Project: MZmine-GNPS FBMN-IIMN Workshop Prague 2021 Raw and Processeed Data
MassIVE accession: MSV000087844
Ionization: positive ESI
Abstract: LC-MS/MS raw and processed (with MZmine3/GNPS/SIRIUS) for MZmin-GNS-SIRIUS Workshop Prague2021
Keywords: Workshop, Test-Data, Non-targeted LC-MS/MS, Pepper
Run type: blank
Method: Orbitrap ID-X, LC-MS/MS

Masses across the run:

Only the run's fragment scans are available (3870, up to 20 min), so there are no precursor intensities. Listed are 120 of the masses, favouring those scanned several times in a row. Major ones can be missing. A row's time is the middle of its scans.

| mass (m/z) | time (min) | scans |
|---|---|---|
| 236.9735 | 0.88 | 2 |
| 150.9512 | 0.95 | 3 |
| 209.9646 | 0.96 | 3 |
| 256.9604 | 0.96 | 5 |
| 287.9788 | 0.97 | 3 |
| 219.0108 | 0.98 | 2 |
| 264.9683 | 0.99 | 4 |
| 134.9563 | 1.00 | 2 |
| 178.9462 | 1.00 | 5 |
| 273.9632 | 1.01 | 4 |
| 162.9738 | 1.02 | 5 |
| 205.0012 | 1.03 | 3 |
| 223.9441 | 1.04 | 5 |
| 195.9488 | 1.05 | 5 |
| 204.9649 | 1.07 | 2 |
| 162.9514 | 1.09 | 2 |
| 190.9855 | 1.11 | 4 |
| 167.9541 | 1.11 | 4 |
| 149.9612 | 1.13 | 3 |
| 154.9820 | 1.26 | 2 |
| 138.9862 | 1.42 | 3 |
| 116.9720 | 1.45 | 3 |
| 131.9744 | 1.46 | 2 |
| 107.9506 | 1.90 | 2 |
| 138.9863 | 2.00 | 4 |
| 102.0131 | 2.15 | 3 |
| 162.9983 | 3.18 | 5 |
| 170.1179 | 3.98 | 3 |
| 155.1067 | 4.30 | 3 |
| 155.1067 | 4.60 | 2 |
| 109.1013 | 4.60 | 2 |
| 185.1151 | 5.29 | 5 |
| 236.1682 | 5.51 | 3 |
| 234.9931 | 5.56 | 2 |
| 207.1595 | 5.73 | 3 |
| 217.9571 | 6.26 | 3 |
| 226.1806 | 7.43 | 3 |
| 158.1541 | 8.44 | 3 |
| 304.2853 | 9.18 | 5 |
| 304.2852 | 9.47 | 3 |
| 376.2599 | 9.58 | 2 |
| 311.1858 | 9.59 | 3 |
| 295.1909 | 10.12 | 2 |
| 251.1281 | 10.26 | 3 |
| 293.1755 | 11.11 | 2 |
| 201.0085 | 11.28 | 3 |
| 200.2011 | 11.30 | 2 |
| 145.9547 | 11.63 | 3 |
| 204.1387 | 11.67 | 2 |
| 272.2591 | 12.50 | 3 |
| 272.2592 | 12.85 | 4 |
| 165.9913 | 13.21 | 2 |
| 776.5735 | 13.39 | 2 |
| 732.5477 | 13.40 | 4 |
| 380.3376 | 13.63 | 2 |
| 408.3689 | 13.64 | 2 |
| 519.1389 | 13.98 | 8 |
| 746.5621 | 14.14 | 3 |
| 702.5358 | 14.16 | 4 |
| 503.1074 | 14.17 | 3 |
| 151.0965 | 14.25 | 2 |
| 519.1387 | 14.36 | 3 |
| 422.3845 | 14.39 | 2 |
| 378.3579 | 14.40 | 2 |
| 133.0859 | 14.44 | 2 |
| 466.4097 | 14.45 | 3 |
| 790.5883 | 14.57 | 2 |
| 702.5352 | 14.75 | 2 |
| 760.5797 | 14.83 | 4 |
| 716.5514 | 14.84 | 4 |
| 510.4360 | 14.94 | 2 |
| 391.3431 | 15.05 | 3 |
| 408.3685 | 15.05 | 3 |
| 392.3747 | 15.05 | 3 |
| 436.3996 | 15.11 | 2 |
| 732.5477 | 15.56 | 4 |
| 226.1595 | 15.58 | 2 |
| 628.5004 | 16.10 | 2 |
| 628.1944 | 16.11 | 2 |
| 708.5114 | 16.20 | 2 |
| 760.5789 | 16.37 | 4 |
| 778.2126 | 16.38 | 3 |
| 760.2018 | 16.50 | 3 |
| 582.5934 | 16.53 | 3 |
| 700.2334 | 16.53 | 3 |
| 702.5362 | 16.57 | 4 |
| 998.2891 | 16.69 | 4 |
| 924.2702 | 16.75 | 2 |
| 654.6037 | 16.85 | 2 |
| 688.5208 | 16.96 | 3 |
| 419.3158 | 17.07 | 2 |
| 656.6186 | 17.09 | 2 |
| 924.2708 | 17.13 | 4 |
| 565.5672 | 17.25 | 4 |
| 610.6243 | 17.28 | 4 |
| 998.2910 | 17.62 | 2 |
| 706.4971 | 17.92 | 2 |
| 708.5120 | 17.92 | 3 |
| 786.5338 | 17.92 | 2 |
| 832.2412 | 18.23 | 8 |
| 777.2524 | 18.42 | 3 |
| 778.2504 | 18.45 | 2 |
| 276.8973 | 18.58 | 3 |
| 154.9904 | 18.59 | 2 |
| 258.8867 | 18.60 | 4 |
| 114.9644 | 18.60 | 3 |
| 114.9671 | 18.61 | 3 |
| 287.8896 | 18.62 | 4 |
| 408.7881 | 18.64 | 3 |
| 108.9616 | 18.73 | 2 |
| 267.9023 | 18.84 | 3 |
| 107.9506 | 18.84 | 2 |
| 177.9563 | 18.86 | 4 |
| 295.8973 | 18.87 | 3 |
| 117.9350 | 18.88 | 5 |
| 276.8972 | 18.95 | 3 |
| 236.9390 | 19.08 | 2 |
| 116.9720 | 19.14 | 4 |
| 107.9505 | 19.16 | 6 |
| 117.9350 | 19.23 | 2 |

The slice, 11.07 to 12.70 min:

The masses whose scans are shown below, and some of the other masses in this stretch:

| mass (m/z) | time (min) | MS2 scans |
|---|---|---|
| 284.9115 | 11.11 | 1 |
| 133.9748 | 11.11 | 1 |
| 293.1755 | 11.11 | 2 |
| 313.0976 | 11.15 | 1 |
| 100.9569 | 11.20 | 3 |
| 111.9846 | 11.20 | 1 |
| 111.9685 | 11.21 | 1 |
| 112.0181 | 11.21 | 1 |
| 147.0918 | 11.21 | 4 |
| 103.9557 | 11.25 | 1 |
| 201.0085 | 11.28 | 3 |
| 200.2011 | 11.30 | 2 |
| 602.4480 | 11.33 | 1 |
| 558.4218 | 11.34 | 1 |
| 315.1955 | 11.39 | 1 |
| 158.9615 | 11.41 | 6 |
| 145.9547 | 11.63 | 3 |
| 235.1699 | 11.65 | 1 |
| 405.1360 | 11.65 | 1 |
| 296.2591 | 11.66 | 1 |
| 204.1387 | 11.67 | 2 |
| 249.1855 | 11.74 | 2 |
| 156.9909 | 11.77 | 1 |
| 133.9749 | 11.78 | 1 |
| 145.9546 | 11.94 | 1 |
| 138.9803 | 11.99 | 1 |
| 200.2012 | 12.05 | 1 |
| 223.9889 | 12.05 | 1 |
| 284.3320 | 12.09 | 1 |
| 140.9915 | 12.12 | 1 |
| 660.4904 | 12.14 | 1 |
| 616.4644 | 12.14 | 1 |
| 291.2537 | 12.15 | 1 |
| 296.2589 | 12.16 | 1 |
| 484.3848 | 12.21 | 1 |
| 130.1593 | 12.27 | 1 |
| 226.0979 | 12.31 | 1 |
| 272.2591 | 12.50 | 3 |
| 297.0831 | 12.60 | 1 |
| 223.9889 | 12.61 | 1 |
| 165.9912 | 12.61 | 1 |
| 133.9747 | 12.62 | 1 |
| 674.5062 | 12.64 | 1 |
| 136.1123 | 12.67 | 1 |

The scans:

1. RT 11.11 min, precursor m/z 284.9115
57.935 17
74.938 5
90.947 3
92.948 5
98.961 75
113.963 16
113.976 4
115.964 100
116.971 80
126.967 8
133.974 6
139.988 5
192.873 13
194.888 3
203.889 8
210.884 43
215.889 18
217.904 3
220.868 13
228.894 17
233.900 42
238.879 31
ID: Reads as inorganic or metal-containing ion. (p = 0.80)

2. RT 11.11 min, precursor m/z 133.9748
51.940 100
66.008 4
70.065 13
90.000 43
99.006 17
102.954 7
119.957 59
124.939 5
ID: Reads as inorganic or metal-containing ion. (p = 0.80)

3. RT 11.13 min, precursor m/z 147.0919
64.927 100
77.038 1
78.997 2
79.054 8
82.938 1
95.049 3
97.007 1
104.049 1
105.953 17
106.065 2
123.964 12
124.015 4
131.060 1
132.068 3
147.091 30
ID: Ion formula C9H11N2+; adduct and structure open. A better scan would help confirm this. Some main peaks are unassigned, so the spectrum may be mixed.

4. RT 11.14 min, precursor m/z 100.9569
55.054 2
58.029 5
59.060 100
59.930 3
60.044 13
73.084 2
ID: No confident match or formula.

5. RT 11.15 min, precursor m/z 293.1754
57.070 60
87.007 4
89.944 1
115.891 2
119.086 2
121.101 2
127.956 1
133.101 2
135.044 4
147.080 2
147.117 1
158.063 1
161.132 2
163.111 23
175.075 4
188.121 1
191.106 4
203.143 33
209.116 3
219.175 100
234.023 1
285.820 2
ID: Ion C17H25O4+, likely [M+H]+ of C17H24O4; structure open. (p = 0.99).
Candidates for C17H24O4 [M+H]+, with the chance of each: 3-(3,5-ditert-butyl-4-hydroxyphenyl)-2-oxopropanoic acid, CC(C)(C)c1cc(CC(=O)C(=O)O)cc(C(C)(C)C)c1O, p=0.48; other, p=0.52
Annotated peaks: 57.070 C4H9+; 87.007 C3H3O3+; 163.111 C11H15O+; 191.106 C12H15O2+; 203.143 C14H19O+ (C3H6O3 lost); 219.175 C15H23O+ (C2H2O3 lost)

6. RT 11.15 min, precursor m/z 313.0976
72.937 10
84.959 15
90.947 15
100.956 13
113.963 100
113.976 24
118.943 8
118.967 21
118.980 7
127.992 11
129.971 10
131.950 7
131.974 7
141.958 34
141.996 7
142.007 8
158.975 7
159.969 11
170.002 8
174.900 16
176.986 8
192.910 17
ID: Reads as iron adduct ion (FeC13H23NO4+). (p = 0.65)

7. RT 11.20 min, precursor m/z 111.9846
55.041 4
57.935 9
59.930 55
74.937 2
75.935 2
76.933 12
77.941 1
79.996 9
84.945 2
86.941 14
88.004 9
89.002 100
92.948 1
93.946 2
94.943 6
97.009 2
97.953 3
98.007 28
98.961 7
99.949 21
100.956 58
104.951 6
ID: Reads as inorganic or metal-containing ion. (p = 0.80)

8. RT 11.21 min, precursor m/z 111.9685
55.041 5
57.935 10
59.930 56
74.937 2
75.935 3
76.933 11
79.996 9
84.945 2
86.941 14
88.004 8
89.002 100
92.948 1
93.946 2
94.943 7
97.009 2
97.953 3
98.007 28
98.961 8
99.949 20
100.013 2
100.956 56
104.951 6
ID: Reads as inorganic or metal-containing ion. (p = 0.80)

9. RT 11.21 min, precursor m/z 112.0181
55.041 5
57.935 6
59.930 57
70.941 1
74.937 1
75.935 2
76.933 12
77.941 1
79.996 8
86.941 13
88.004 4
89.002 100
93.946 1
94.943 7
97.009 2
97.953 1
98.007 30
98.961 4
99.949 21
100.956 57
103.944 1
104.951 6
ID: Reads as inorganic or metal-containing ion. (p = 0.80)

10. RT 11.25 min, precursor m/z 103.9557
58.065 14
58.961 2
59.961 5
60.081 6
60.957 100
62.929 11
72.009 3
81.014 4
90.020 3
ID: Reads as inorganic or metal-containing ion. (p = 0.80)

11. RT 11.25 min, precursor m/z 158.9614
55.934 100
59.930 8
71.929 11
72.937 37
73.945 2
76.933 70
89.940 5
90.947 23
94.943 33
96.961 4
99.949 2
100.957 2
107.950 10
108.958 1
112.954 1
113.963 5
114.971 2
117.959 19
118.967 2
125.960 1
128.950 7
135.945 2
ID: Reads as salt cluster ion. (p = 0.80)

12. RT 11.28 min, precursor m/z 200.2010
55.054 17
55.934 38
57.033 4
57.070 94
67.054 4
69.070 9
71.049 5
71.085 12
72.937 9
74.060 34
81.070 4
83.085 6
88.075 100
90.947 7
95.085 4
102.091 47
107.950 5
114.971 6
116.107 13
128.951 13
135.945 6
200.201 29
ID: Likely Dodecanamide, CCCCCCCCCCCC(N)=O or a close isomer (C12H25NO, [M+H]+). (p = 0.74). Class: Fatty Acyls.
Annotated peaks: 55.054 C4H7+; 57.033 C3H5O+; 57.070 C4H9+; 69.070 C5H9+; 71.049 C4H7O+; 71.085 C5H11+; 74.060 C3H8NO+; 83.085 C6H11+; 88.075 C4H10NO+; 95.085 C7H11+; 102.091 C5H12NO+ (C7H14 lost); 116.107 C6H14NO+ (C6H12 lost); 200.201 precursor

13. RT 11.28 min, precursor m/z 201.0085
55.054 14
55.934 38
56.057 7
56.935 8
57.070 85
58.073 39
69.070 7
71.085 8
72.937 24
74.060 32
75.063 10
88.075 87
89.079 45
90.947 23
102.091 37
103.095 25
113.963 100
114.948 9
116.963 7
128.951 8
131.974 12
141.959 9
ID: Reads as iron adduct ion (FeC6H11NO3+). (p = 0.96)

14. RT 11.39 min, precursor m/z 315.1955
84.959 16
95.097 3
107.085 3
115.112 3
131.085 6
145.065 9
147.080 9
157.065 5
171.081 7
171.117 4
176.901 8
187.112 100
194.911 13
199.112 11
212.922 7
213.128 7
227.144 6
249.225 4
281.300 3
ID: C20H26O3, [M+H]+: 1,4a-dimethyl-9-oxo-7-propan-2-yl-3,4,10,10a-tetrahydro-2H-phenanthrene-1-carboxylic acid or an isomer (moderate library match). C1(=O)CC2C(C)(C(=O)O)CCCC2(C)c2ccc(C(C)C)cc21. Belongs to Lipids and lipid-like molecules > Prenol lipids.
Annotated peaks: 107.085 C8H11+; 131.085 C10H11+; 145.065 C10H9O+; 147.080 C10H11O+; 157.065 C11H9O+; 171.081 C12H11O+; 171.117 C13H15+; 187.112 C13H15O+; 199.112 C14H15O+; 213.128 C15H17O+; 227.144 C16H19O+ (C4H8O2 lost)

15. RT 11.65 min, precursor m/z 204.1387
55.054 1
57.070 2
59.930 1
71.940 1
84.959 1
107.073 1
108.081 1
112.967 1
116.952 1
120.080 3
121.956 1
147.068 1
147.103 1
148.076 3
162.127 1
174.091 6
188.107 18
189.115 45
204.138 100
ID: Ion C13H18NO+, likely [M+H]+ of C13H17NO; structure open. (p = 0.84).
Annotated peaks: 57.070 C4H9+; 120.080 C8H10N+ (C5H8O lost); 148.076 C9H10NO+ (C4H8 lost); 174.091 C11H12NO+ (C2H6 lost); 188.107 C12H14NO+ (CH4 lost); 189.115 C12H15NO+•; 204.138 precursor

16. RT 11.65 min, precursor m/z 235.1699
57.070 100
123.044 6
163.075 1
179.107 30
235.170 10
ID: [M+H]+ of C15H22O2; best candidate, uncertain: 3,5-Ditert-butyl-4-hydroxybenzaldehyde, CC(C)(C)c1cc(C=O)cc(C(C)(C)C)c1O. (p = 0.66).
Candidates for C15H22O2 [M+H]+, with the chance of each: 3,5-Ditert-butyl-4-hydroxybenzaldehyde, CC(C)(C)c1cc(C=O)cc(C(C)(C)C)c1O, p=0.66; 3,5-Di-tert-butylsalicylaldehyde, CC(C)(C)c1cc(C=O)c(O)c(C(C)(C)C)c1, p=0.06; other, p=0.28
Annotated peaks: 57.070 C4H9+; 123.044 C7H7O2+; 179.107 C11H15O2+ (C4H8 lost); 235.170 precursor

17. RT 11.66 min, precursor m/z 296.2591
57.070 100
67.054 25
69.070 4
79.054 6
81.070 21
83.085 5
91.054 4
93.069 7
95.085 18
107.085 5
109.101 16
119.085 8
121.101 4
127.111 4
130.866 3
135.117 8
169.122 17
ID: Ion formula C18H34NO2+; adduct and structure open. (p = 0.99).
Annotated peaks: 57.070 C4H9+; 67.054 C5H7+; 69.070 C5H9+; 79.054 C6H7+; 81.070 C6H9+; 83.085 C6H11+; 91.054 C7H7+; 93.069 C7H9+; 95.085 C7H11+; 107.085 C8H11+; 109.101 C8H13+; 119.085 C9H11+; 121.101 C9H13+; 135.117 C10H15+; 169.122 C10H17O2+

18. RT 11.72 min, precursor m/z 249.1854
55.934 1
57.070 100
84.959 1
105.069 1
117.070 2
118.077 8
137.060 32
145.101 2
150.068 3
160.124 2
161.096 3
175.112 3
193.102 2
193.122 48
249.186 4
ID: Ion formula C16H25O2+; adduct and structure open. (p = 1.00).
Annotated peaks: 57.070 C4H9+; 137.060 C8H9O2+; 193.122 C12H17O2+ (C4H8 lost); 249.186 precursor

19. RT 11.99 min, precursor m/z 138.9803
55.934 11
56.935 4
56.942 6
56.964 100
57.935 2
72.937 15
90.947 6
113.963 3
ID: Reads as inorganic or metal-containing ion. (p = 0.80)

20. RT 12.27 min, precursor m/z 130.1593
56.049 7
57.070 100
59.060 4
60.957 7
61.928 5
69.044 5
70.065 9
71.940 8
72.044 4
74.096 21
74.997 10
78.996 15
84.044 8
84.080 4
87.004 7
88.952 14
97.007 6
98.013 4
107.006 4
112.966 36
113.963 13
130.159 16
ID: Best ion formula, uncertain: C8H20N+. The call may need more than this one scan. (p = 0.66).
Annotated peaks: 57.070 C4H9+ (C4H11N lost); 74.096 C4H12N+ (C4H8 lost); 130.159 precursor

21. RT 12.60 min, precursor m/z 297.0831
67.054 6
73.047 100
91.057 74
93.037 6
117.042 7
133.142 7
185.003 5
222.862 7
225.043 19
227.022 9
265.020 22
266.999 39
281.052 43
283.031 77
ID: Reads as iron adduct ion (FeC10H25O4S+). (p = 0.68)

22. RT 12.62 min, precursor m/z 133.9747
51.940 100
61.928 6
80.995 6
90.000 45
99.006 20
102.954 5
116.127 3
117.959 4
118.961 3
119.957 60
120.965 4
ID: Reads as inorganic or metal-containing ion. (p = 0.80)

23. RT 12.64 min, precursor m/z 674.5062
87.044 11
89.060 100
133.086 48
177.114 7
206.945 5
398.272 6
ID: Ion C33H72NO12+, likely [M+NH4]+ of C33H68O12; structure open. (p = 0.93). Class: Organooxygen compounds.
Candidates for C33H68O12 [M+NH4]+, with the chance of each: CCCCCCCCCCCOCCOCCOCCOCCOCCOCCOCCOCCOCCOCCOCCO, p=0.26; CCCCCCCCCC(C)OCCOCCOCCOCCOCCOCCOCCOCCOCCOCCOCCO (in silico), p=0.04; other, p=0.70
Annotated peaks: 87.044 C4H7O2+; 89.060 C4H9O2+; 133.086 C6H13O3+; 398.272 C18H40NO8+

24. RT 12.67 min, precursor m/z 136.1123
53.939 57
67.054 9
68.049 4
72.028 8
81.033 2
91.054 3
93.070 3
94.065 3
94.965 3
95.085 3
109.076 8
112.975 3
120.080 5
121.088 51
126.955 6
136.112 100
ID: Ion formula C9H14N+; adduct and structure open.

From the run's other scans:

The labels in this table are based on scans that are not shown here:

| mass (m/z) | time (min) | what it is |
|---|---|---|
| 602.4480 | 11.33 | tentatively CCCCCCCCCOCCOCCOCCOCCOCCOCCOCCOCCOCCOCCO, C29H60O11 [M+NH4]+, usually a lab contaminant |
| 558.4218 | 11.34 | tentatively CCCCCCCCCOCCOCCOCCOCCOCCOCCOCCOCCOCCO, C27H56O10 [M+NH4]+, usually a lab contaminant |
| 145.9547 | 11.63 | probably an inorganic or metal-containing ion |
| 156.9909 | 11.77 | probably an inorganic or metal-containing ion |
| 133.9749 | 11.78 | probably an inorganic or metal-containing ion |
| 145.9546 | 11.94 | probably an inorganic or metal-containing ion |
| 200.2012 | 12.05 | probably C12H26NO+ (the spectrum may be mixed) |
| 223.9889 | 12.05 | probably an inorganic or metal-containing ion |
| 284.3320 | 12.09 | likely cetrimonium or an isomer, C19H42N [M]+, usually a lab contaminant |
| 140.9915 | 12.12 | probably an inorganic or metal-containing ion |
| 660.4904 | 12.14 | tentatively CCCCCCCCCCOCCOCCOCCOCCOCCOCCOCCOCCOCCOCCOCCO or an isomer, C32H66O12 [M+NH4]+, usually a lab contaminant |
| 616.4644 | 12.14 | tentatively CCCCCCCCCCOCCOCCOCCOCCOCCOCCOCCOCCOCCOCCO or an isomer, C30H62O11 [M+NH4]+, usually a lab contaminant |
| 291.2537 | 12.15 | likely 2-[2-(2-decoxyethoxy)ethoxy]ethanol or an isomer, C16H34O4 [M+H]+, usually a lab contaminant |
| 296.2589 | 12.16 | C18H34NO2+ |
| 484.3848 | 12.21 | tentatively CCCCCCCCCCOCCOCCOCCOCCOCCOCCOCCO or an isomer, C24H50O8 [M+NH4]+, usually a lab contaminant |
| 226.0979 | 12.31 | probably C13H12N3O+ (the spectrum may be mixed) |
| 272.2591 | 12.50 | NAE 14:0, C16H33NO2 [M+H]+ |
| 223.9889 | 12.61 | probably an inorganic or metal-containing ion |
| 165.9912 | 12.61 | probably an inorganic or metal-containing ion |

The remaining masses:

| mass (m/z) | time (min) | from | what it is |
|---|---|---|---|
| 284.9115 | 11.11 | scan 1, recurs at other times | probably an inorganic or metal-containing ion (perhaps background, or a peak's tail) |
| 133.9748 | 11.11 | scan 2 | probably an inorganic or metal-containing ion |
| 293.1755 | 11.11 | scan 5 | probably C17H24O4 [M+H]+ |
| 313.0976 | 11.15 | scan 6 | probably an iron adduct ion |
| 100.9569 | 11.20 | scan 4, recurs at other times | no label (perhaps background, or a peak's tail) |
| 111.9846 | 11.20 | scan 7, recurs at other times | probably an inorganic or metal-containing ion (perhaps background, or a peak's tail) |
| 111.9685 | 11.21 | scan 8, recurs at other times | probably an inorganic or metal-containing ion (perhaps background, or a peak's tail) |
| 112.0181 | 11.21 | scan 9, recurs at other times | probably an inorganic or metal-containing ion (perhaps background, or a peak's tail) |
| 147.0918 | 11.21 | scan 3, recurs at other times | probably C9H11N2+ (the spectrum may be mixed) (perhaps background, or a peak's tail) |
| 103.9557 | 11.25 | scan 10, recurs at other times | probably an inorganic or metal-containing ion (perhaps background, or a peak's tail) |
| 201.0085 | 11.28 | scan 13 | probably an iron adduct ion |
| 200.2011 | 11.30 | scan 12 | likely Dodecanamide or an isomer, C12H25NO [M+H]+, usually a lab contaminant |
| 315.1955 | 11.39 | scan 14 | tentatively 1,4a-dimethyl-9-oxo-7-propan-2-yl-3,4,10,10a-tetrahydro-2H-phenanthrene-1-carboxylic acid or an isomer, C20H26O3 [M+H]+ |
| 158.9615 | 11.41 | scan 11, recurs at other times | probably a salt cluster ion (perhaps background, or a peak's tail) |
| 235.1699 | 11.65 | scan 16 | tentatively 3,5-Ditert-butyl-4-hydroxybenzaldehyde, C15H22O2 [M+H]+, usually a lab contaminant |
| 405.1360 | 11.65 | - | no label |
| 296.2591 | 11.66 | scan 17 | C18H34NO2+ |
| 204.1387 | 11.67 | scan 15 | probably C13H17NO [M+H]+ |
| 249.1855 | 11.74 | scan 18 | C16H25O2+ |
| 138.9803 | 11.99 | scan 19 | probably an inorganic or metal-containing ion |
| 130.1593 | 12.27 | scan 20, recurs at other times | tentatively C8H20N+ (perhaps background, or a peak's tail) |
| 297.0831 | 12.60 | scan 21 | probably an iron adduct ion |
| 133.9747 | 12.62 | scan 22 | probably an inorganic or metal-containing ion |
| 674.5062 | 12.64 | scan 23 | probably C33H68O12 [M+NH4]+ |
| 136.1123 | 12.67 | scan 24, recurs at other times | probably C9H14N+ (perhaps background, or a peak's tail) |